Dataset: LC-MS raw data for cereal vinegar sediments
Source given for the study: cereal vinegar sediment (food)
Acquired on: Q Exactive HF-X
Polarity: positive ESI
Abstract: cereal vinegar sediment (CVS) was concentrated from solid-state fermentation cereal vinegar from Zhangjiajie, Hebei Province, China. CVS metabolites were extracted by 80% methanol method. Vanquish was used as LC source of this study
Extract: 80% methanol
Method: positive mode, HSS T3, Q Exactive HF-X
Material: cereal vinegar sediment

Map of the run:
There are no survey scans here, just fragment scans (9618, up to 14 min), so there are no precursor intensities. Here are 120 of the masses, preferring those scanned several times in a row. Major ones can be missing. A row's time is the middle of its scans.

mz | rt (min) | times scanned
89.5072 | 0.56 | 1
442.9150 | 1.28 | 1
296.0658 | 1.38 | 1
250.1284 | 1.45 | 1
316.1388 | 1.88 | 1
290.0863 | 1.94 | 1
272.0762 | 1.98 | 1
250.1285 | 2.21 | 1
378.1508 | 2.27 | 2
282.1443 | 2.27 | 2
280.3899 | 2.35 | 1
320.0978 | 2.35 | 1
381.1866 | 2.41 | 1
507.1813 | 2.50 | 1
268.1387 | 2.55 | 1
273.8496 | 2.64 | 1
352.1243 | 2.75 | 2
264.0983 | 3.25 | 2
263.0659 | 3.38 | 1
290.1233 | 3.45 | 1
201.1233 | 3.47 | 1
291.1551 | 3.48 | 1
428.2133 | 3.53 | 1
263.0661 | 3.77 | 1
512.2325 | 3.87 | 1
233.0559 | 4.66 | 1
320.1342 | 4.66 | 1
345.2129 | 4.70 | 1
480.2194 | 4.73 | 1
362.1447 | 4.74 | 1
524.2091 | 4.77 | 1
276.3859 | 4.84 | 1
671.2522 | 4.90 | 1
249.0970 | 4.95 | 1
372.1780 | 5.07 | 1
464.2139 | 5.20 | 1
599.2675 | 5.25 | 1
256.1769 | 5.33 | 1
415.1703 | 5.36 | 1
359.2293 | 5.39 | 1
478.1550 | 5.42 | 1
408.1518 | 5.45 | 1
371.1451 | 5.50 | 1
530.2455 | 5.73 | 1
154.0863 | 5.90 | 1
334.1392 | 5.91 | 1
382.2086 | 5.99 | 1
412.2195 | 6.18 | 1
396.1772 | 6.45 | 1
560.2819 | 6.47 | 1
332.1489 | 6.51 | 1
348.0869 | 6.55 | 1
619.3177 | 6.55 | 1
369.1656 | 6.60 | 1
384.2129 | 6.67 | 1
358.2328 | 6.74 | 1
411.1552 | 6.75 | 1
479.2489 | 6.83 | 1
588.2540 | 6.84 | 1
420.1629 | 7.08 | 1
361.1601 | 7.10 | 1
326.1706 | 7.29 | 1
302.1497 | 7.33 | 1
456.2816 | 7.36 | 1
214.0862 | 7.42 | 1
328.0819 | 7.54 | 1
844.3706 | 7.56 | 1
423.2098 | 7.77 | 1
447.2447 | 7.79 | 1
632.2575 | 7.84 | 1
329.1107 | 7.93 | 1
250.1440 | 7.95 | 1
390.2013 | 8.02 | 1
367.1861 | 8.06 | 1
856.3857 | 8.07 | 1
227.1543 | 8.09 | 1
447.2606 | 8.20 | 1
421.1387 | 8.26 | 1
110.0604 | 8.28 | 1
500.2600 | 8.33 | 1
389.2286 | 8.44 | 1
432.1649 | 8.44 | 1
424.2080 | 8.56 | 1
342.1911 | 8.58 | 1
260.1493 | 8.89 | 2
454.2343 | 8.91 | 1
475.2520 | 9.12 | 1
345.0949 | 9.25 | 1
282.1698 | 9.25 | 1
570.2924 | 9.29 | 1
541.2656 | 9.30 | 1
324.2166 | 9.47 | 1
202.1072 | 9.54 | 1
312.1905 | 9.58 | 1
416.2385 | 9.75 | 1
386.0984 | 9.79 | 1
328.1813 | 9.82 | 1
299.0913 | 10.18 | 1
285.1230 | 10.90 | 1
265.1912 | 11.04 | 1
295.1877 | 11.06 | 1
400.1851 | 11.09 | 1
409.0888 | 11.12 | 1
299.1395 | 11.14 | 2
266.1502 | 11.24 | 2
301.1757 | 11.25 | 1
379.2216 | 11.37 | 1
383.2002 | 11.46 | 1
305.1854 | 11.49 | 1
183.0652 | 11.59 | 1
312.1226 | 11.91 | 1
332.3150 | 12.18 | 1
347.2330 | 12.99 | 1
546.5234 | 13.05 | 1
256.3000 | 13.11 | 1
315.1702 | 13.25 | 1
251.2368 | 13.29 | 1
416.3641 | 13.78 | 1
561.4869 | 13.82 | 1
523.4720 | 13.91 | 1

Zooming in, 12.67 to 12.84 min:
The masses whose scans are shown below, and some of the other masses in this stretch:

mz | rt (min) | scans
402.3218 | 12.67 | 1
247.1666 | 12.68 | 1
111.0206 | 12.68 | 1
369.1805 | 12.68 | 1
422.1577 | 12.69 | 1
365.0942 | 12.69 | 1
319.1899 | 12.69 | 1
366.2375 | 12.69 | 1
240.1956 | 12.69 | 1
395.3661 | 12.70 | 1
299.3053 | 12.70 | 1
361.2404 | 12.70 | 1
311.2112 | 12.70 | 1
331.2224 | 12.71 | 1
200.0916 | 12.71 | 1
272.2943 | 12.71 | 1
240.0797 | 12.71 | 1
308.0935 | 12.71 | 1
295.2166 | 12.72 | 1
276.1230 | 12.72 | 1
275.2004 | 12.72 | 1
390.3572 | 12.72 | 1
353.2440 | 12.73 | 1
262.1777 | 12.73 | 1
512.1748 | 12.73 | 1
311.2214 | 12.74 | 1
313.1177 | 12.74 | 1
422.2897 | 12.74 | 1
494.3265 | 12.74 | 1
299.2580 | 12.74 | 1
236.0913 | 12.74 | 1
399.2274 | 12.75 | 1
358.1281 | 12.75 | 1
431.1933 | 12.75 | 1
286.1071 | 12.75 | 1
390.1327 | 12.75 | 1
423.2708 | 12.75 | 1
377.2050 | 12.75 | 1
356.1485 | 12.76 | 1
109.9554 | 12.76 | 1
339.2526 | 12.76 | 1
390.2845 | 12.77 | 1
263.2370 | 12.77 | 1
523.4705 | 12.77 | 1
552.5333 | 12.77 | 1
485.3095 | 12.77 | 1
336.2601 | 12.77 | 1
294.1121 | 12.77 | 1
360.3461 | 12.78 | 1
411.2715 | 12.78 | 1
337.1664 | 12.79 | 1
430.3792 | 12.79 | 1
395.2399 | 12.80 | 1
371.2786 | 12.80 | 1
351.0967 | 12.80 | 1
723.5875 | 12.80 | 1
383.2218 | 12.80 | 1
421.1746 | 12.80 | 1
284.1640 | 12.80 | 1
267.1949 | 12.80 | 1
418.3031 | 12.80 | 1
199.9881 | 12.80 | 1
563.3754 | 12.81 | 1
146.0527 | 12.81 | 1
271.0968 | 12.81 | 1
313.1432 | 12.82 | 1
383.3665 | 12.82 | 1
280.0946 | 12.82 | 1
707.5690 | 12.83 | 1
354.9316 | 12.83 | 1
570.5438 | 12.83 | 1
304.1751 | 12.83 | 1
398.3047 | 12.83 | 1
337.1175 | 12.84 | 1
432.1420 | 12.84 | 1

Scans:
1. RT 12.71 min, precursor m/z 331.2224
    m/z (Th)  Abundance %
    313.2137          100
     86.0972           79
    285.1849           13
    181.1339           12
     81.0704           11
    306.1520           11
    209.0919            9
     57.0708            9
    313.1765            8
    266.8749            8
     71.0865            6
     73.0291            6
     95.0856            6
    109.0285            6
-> Formula only (level 4): C16H30N2O5, [M+H]+.
Peaks: 313.2137 C16H29N2O4+; 181.1339 C10H17N2O+; 109.0285 C6H5O2+; 95.0856 C7H11+; 86.0972 C5H12N+; 81.0704 C6H9+; 73.0291 C3H5O2+; 71.0865 C5H11+; 57.0708 C4H9+

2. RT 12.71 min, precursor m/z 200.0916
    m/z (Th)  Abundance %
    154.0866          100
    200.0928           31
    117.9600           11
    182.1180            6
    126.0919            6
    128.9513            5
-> Composition C9H14NO4+; not identified further. Confidence 0.99. Class: Carboxylic acids and derivatives.
Peaks: 200.0928 C9H14NO4+ (precursor); 154.0866 C8H12NO2+; 126.0919 C7H12NO+

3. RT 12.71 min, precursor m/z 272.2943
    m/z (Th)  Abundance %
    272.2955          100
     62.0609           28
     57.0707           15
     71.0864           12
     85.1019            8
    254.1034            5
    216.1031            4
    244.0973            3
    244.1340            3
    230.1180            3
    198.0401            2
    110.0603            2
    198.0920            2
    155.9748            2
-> C17H38NO+; most likely C17H37NO as [M+H]+. No structure assigned. Confidence 0.80.
Peaks: 272.2955 C17H38NO+ (precursor); 85.1019 C6H13+; 71.0864 C5H11+; 62.0609 C2H8NO+; 57.0707 C4H9+

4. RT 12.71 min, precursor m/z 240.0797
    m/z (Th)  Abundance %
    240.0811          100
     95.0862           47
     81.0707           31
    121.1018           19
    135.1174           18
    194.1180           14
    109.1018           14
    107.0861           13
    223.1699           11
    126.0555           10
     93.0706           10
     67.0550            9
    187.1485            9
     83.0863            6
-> Fragments with one fitting formula: 135.1174 C10H15+, 126.0555 C6H8NO2+, 121.1018 C9H13+, 109.1018 C8H13+, 107.0861 C8H11+, 95.0862 C7H11+, 93.0706 C7H9+, 83.0863 C6H11+, 81.0707 C6H9+, 67.0550 C5H7+. Formula candidates: C10H14N3O2S+, score 0.24. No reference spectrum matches.

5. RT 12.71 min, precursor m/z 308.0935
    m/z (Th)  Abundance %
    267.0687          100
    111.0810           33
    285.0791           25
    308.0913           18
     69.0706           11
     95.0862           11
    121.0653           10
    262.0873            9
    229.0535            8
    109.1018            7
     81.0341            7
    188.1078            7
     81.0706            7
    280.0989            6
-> Fragments with one fitting formula: 121.0653 C8H9O+, 111.0810 C7H11O+, 95.0862 C7H11+, 81.0706 C6H9+, 81.0341 C5H5O+, 69.0706 C5H9+. Formula: undetermined. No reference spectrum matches.

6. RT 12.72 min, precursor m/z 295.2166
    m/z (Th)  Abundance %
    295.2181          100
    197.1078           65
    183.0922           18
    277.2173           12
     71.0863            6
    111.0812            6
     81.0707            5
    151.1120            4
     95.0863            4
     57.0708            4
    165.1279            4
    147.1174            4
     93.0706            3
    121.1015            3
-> Fragments with one fitting formula: 147.1174 C11H15+, 95.0863 C7H11+, 81.0707 C6H9+, 71.0863 C5H11+, 57.0708 C4H9+. Formula candidates: C20H27N2+, score 0.36. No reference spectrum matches.

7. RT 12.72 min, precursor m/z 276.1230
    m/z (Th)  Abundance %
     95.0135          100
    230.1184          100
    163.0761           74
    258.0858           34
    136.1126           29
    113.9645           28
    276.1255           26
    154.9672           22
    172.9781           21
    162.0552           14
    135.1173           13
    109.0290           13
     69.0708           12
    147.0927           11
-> C15H18NO4+; most likely C15H17NO4 as [M+H]+. No structure assigned. Confidence 0.86.
Peaks: 276.1255 C15H18NO4+ (precursor); 230.1184 C14H16NO2+; 163.0761 C10H11O2+; 162.0552 C9H8NO2+; 136.1126 C9H14N+; 135.1173 C10H15+; 109.0290 C6H5O2+; 95.0135 C5H3O2+; 69.0708 C5H9+

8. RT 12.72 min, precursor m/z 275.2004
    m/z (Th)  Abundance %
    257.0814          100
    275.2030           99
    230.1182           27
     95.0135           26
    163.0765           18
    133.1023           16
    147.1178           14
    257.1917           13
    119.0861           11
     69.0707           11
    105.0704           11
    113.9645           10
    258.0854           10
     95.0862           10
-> Composition C18H27O2+; not identified further.

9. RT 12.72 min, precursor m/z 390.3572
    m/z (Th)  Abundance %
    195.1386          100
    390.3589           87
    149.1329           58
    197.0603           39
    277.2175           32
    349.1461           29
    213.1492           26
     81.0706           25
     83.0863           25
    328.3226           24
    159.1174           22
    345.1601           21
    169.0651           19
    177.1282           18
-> Fragments with one fitting formula: 159.1174 C12H15+, 149.1329 C11H17+, 83.0863 C6H11+, 81.0706 C6H9+. Formula: undetermined. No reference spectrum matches.

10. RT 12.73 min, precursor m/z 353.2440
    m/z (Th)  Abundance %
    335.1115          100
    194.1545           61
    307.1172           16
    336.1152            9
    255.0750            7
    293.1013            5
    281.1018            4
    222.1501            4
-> Ion formula probably C19H33N2O4+. This spectrum alone may not be enough to confirm it.

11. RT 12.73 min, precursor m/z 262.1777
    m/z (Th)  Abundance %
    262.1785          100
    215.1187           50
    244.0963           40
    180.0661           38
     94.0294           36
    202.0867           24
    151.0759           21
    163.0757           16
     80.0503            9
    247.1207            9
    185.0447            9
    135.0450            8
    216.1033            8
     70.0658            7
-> Ion formula probably C14H25NNaO2+. This ion alone may not settle the call.

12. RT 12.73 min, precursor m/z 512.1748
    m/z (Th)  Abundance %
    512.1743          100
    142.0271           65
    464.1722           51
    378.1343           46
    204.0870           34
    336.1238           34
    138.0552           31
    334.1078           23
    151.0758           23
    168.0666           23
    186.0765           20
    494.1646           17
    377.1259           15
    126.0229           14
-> Fragments with one fitting formula: 168.0666 C8H10NO3+. Formula candidates: C27H30NO7S+, score 0.20. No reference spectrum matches.

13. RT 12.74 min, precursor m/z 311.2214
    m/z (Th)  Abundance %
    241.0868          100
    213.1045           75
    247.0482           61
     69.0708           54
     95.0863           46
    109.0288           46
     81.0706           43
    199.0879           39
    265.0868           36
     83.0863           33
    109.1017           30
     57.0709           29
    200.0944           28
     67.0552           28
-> Fragments with one fitting formula: 109.1017 C8H13+, 109.0288 C6H5O2+, 95.0863 C7H11+, 83.0863 C6H11+, 81.0706 C6H9+, 69.0708 C5H9+, 67.0552 C5H7+. Formula: undetermined. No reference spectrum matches.

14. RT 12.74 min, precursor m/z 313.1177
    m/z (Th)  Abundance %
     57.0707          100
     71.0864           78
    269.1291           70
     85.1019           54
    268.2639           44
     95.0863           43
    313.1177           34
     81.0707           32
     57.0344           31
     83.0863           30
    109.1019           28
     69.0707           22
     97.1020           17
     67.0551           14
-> Neutral losses: CO2 to 269.1291. Fragments with one fitting formula: 109.1019 C8H13+, 97.1020 C7H13+, 95.0863 C7H11+, 85.1019 C6H13+, 83.0863 C6H11+, 81.0707 C6H9+, 71.0864 C5H11+, 69.0707 C5H9+, 67.0551 C5H7+, 57.0707 C4H9+, 57.0344 C3H5O+. Formula candidates: C17H17N2O4+, score 0.40. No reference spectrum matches.

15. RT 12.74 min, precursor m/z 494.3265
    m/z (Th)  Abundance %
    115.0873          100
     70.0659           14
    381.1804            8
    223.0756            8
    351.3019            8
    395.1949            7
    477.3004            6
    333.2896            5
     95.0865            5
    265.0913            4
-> Fragments with one fitting formula: 115.0873 C5H11N2O+, 70.0659 C4H8N+. Formula: undetermined. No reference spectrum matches.

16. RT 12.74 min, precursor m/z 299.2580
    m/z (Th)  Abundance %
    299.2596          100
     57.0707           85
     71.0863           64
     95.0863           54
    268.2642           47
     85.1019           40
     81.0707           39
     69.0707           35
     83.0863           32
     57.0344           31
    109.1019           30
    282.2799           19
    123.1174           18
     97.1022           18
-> A weak lead: MG 15:0, C18H36O4, [M+H-H2O]+. Confidence 0.51.
Peaks: 299.2596 C18H35O3+ (precursor); 123.1174 C9H15+; 109.1019 C8H13+; 97.1022 C7H13+; 95.0863 C7H11+; 85.1019 C6H13+; 83.0863 C6H11+; 81.0707 C6H9+; 71.0863 C5H11+; 69.0707 C5H9+; 57.0707 C4H9+; 57.0344 C3H5O+

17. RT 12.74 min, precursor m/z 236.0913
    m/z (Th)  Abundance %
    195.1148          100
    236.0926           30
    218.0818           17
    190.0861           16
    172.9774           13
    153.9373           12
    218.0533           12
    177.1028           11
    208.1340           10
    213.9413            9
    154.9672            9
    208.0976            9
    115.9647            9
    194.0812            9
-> Ion formula probably C12H14NO4+.

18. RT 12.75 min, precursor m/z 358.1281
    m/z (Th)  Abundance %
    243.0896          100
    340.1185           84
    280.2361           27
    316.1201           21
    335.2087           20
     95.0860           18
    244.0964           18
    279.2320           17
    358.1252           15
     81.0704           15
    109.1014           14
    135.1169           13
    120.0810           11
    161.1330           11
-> Level 4: C19H19NO6 | [M+H]+.
Peaks: 340.1185 C19H18NO5+; 316.1201 C17H18NO5+; 243.0896 C14H13NO3+•; 135.1169 C10H15+; 120.0810 C8H10N+; 109.1014 C8H13+; 95.0860 C7H11+; 81.0704 C6H9+

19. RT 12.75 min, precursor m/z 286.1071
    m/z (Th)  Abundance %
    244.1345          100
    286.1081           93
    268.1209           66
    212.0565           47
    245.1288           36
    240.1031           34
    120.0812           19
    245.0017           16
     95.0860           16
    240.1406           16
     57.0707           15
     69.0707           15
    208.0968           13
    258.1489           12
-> Neutral losses: CH2O2 to 240.1031. Fragments with one fitting formula: 120.0812 C8H10N+, 95.0860 C7H11+, 69.0707 C5H9+, 57.0707 C4H9+. Possible markers: 120.0812 (phenylalanine immonium). Formula: undetermined. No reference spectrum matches.

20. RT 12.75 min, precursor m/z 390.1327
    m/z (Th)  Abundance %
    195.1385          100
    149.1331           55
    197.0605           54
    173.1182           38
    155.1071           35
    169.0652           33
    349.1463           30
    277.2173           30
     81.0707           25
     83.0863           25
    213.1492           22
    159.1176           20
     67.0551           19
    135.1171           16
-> Formula candidates: C15H24N3O7S+, score 0.61; C23H20NO5+, score 0.37. The first would be C15H23N3O7S as [M+H]+. Assuming C15H24N3O7S+: fragment formulas: 213.1492 C12H21O3+, 195.1385 C12H19O2+, 173.1182 C9H17O3+, 159.1176 C12H15+, 155.1071 C9H15O2+, 149.1331 C11H17+, 135.1171 C10H15+, 83.0863 C6H11+, 81.0707 C6H9+, 67.0551 C5H7+. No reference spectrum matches.

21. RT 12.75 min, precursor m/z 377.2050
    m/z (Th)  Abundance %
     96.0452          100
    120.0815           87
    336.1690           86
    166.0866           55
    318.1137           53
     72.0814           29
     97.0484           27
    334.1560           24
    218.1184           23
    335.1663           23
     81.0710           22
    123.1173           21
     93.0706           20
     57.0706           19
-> Fragments with one fitting formula: 123.1173 C9H15+, 120.0815 C8H10N+, 96.0452 C5H6NO+, 93.0706 C7H9+, 72.0814 C4H10N+, 57.0706 C4H9+. Possible markers: 120.0815 (phenylalanine immonium). Formula: undetermined. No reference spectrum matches.

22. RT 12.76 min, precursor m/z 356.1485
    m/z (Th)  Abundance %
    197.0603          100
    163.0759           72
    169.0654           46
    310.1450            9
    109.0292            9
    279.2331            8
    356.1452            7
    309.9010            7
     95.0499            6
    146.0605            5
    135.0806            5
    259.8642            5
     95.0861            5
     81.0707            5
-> Composition C20H22NO5+; not identified further. Confidence 0.99.
Peaks: 310.1450 C19H20NO3+; 197.0603 C13H9O2+; 169.0654 C12H9O+; 163.0759 C10H11O2+; 146.0605 C9H8NO+; 135.0806 C9H11O+; 109.0292 C6H5O2+; 95.0861 C7H11+; 95.0499 C6H7O+; 81.0707 C6H9+

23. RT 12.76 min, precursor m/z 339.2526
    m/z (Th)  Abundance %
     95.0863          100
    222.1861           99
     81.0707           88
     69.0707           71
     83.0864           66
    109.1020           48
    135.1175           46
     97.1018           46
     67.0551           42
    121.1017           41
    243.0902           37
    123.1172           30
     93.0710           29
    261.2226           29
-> Composition C20H35O4+; not identified further. Confidence 1.00.
Peaks: 261.2226 C18H29O+; 135.1175 C10H15+; 123.1172 C9H15+; 121.1017 C9H13+; 109.1020 C8H13+; 97.1018 C7H13+; 95.0863 C7H11+; 93.0710 C7H9+; 83.0864 C6H11+; 81.0707 C6H9+; 69.0707 C5H9+; 67.0551 C5H7+

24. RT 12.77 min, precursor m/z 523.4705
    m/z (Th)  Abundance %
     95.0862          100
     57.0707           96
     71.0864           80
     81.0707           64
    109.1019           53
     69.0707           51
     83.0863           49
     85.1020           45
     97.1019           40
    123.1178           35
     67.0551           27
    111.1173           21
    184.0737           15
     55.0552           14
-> C33H63O4+; most likely C33H64O5 as [M+H-H2O]+. No structure assigned. Confidence 0.94.
Peaks: 123.1178 C9H15+; 111.1173 C8H15+; 109.1019 C8H13+; 97.1019 C7H13+; 95.0862 C7H11+; 85.1020 C6H13+; 83.0863 C6H11+; 81.0707 C6H9+; 71.0864 C5H11+; 69.0707 C5H9+; 67.0551 C5H7+; 57.0707 C4H9+; 55.0552 C4H7+

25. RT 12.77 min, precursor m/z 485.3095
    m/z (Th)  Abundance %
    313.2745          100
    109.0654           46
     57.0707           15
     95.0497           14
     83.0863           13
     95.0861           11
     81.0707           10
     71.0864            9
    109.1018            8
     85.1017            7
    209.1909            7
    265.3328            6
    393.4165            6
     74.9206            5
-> Fragments with one fitting formula: 109.1018 C8H13+, 109.0654 C7H9O+, 95.0861 C7H11+, 95.0497 C6H7O+, 85.1017 C6H13+, 83.0863 C6H11+, 81.0707 C6H9+, 71.0864 C5H11+, 57.0707 C4H9+. Formula candidates: C26H45O8+, score 0.25. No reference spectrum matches.

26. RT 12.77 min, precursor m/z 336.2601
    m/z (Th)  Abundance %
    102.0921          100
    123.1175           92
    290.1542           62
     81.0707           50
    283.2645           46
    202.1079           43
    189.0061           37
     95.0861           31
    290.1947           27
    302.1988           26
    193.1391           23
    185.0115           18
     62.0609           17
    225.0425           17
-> Fragments with one fitting formula: 123.1175 C9H15+, 102.0921 C5H12NO+, 95.0861 C7H11+, 81.0707 C6H9+, 62.0609 C2H8NO+. Formula: undetermined. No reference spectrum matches.

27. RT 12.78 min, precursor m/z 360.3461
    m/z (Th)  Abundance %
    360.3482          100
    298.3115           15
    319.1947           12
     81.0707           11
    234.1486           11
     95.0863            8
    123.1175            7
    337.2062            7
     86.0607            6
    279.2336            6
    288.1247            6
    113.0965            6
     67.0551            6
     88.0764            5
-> Fragments with one fitting formula: 123.1175 C9H15+, 113.0965 C7H13O+, 95.0863 C7H11+, 88.0764 C4H10NO+, 86.0607 C4H8NO+, 81.0707 C6H9+, 67.0551 C5H7+. Formula: undetermined. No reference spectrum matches.

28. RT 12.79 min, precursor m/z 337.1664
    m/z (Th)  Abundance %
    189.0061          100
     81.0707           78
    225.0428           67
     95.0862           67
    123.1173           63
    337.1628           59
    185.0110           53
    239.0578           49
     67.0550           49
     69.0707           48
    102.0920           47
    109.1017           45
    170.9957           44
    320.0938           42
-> Fragments with one fitting formula: 123.1173 C9H15+, 109.1017 C8H13+, 102.0920 C5H12NO+, 95.0862 C7H11+, 81.0707 C6H9+, 69.0707 C5H9+, 67.0550 C5H7+. Formula: undetermined. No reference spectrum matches.

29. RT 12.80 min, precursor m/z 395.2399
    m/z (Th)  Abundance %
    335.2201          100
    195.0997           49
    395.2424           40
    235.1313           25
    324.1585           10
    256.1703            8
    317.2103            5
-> C20H36NaO6+; most likely C20H36O6 as [M+Na]+. No structure assigned. Confidence 0.99.
Possible structures for C20H36O6 [M+Na]+ (probability): CCCCCC(O)C(C=CC(O)CCCCCCCC(=O)O)OC(C)=O (in silico), p=7%; CCCCCC(OC(C)=O)C(O)C=CC(O)CCCCCCCC(=O)O (in silico), p=3%; something else, p=90%
Peaks: 395.2424 C20H36NaO6+ (precursor); 335.2201 C18H32NaO4+; 317.2103 C18H30NaO3+; 235.1313 C12H20NaO3+; 195.0997 C9H16NaO3+

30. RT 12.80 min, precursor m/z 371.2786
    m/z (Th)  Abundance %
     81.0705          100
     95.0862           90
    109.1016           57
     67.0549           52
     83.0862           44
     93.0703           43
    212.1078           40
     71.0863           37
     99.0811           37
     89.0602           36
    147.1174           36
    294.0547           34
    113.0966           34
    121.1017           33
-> Composition C21H39O5+; not identified further. Confidence 0.99.
Peaks: 147.1174 C11H15+; 121.1017 C9H13+; 113.0966 C7H13O+; 109.1016 C8H13+; 99.0811 C6H11O+; 95.0862 C7H11+; 93.0703 C7H9+; 83.0862 C6H11+; 81.0705 C6H9+; 71.0863 C5H11+; 67.0549 C5H7+

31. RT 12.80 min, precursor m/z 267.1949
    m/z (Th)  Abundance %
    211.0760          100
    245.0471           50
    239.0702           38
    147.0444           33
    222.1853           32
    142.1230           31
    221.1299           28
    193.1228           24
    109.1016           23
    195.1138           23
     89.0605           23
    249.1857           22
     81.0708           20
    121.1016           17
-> Neutral losses: H2O to 249.1857. Fragments with one fitting formula: 121.1016 C9H13+, 109.1016 C8H13+, 89.0605 C4H9O2+, 81.0708 C6H9+. Possible markers: 89.0605 (polyethylene glycol unit). Formula: undetermined. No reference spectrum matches.

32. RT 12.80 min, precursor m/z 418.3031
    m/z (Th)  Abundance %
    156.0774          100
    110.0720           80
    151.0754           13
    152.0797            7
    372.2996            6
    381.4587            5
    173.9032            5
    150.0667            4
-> Fragments with one fitting formula: 156.0774 C6H10N3O2+, 110.0720 C5H8N3+. Possible markers: 110.0720 (histidine immonium). Formula: undetermined. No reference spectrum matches.

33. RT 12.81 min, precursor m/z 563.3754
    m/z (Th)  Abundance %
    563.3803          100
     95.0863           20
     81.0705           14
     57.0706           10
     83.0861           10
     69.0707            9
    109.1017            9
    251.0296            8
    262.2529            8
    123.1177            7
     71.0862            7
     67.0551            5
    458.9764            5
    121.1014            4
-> [M+Na]+ of C27H56O10; best candidate, uncertain: PPG (9), CC(O)COC(C)COC(C)COC(C)COC(C)COC(C)COC(C)COC(C)COC(C)CO. This ion alone may not settle the call. Confidence 0.62.
Peaks: 563.3803 C27H56NaO10+ (precursor); 123.1177 C9H15+; 121.1014 C9H13+; 109.1017 C8H13+; 95.0863 C7H11+; 83.0861 C6H11+; 81.0705 C6H9+; 71.0862 C5H11+; 69.0707 C5H9+; 67.0551 C5H7+; 57.0706 C4H9+

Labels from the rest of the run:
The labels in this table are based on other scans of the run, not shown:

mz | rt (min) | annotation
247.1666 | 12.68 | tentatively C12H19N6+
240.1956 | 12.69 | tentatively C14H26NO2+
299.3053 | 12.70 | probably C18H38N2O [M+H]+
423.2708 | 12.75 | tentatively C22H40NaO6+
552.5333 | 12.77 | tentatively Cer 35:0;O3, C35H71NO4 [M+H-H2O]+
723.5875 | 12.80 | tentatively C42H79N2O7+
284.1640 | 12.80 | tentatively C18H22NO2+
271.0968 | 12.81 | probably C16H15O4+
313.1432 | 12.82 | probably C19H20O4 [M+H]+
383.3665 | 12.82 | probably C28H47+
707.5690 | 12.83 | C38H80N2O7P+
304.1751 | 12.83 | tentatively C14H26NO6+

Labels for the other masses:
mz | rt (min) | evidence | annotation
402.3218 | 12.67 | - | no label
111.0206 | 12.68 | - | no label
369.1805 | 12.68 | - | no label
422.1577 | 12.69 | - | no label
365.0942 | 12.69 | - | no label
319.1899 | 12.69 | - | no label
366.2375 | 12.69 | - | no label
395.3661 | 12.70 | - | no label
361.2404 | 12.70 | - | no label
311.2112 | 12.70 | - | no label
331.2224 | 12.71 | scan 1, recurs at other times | probably C16H30N2O5 [M+H]+ (perhaps background, or a peak's tail)
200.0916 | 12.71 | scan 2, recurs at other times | C9H14NO4+ (perhaps background, or a peak's tail)
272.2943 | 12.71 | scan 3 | probably C17H37NO [M+H]+
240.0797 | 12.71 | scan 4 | no label
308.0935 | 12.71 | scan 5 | no label
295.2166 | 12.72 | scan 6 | no label
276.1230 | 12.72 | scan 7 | probably C15H17NO4 [M+H]+
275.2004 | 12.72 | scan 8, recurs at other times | probably C18H27O2+ (perhaps background, or a peak's tail)
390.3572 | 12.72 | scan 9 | no label
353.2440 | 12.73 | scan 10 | tentatively C19H33N2O4+
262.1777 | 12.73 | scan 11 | tentatively C14H25NNaO2+
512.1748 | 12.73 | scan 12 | no label
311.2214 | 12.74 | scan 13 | no label
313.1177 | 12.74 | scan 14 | no label
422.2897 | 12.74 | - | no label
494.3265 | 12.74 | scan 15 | no label
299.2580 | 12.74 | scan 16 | tentatively MG 15:0, C18H36O4 [M+H-H2O]+
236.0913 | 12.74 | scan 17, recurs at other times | tentatively C12H14NO4+ (perhaps background, or a peak's tail)
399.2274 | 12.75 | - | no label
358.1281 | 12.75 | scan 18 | probably C19H19NO6 [M+H]+
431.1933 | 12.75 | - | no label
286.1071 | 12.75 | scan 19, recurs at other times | no label (perhaps background, or a peak's tail)
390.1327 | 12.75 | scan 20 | no label
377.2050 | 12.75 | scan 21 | no label
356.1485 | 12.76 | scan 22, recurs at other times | C20H22NO5+ (perhaps background, or a peak's tail)
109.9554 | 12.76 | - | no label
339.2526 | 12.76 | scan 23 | C20H35O4+
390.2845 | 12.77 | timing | probably [M+NH4]+ of the molecule that gives 395.2399 (C20H36O6)
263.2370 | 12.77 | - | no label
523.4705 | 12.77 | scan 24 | probably C33H64O5 [M+H-H2O]+
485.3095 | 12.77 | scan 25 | no label
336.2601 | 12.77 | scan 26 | no label
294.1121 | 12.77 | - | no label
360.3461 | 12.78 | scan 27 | no label
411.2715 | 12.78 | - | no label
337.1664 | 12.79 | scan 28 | no label
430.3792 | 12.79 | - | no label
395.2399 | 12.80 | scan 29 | probably C20H36O6 [M+Na]+
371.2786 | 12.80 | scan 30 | C21H39O5+
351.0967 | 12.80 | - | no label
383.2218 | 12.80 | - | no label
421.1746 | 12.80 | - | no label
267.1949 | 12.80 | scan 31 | no label
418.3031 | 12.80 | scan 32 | no label
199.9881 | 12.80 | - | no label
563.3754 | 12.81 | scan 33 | tentatively PPG (9), C27H56O10 [M+Na]+, usually a lab contaminant
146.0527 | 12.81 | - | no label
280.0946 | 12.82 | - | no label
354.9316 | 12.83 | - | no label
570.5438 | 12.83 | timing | probably [M+H]+ of the molecule that gives 552.5333 (tentatively Cer 35:0;O3)
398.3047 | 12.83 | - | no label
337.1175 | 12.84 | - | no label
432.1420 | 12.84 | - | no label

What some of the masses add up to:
- At 12.77 min, 2 masses probably come from one molecule, tentatively Cer 35:0;O3 (C35H71NO4): 552.5333 [M+H-H2O]+ and 570.5438 [M+H]+.
- At 12.80 min, 2 masses probably come from one molecule, C20H36O6: 395.2399 [M+Na]+ and 390.2845 [M+NH4]+.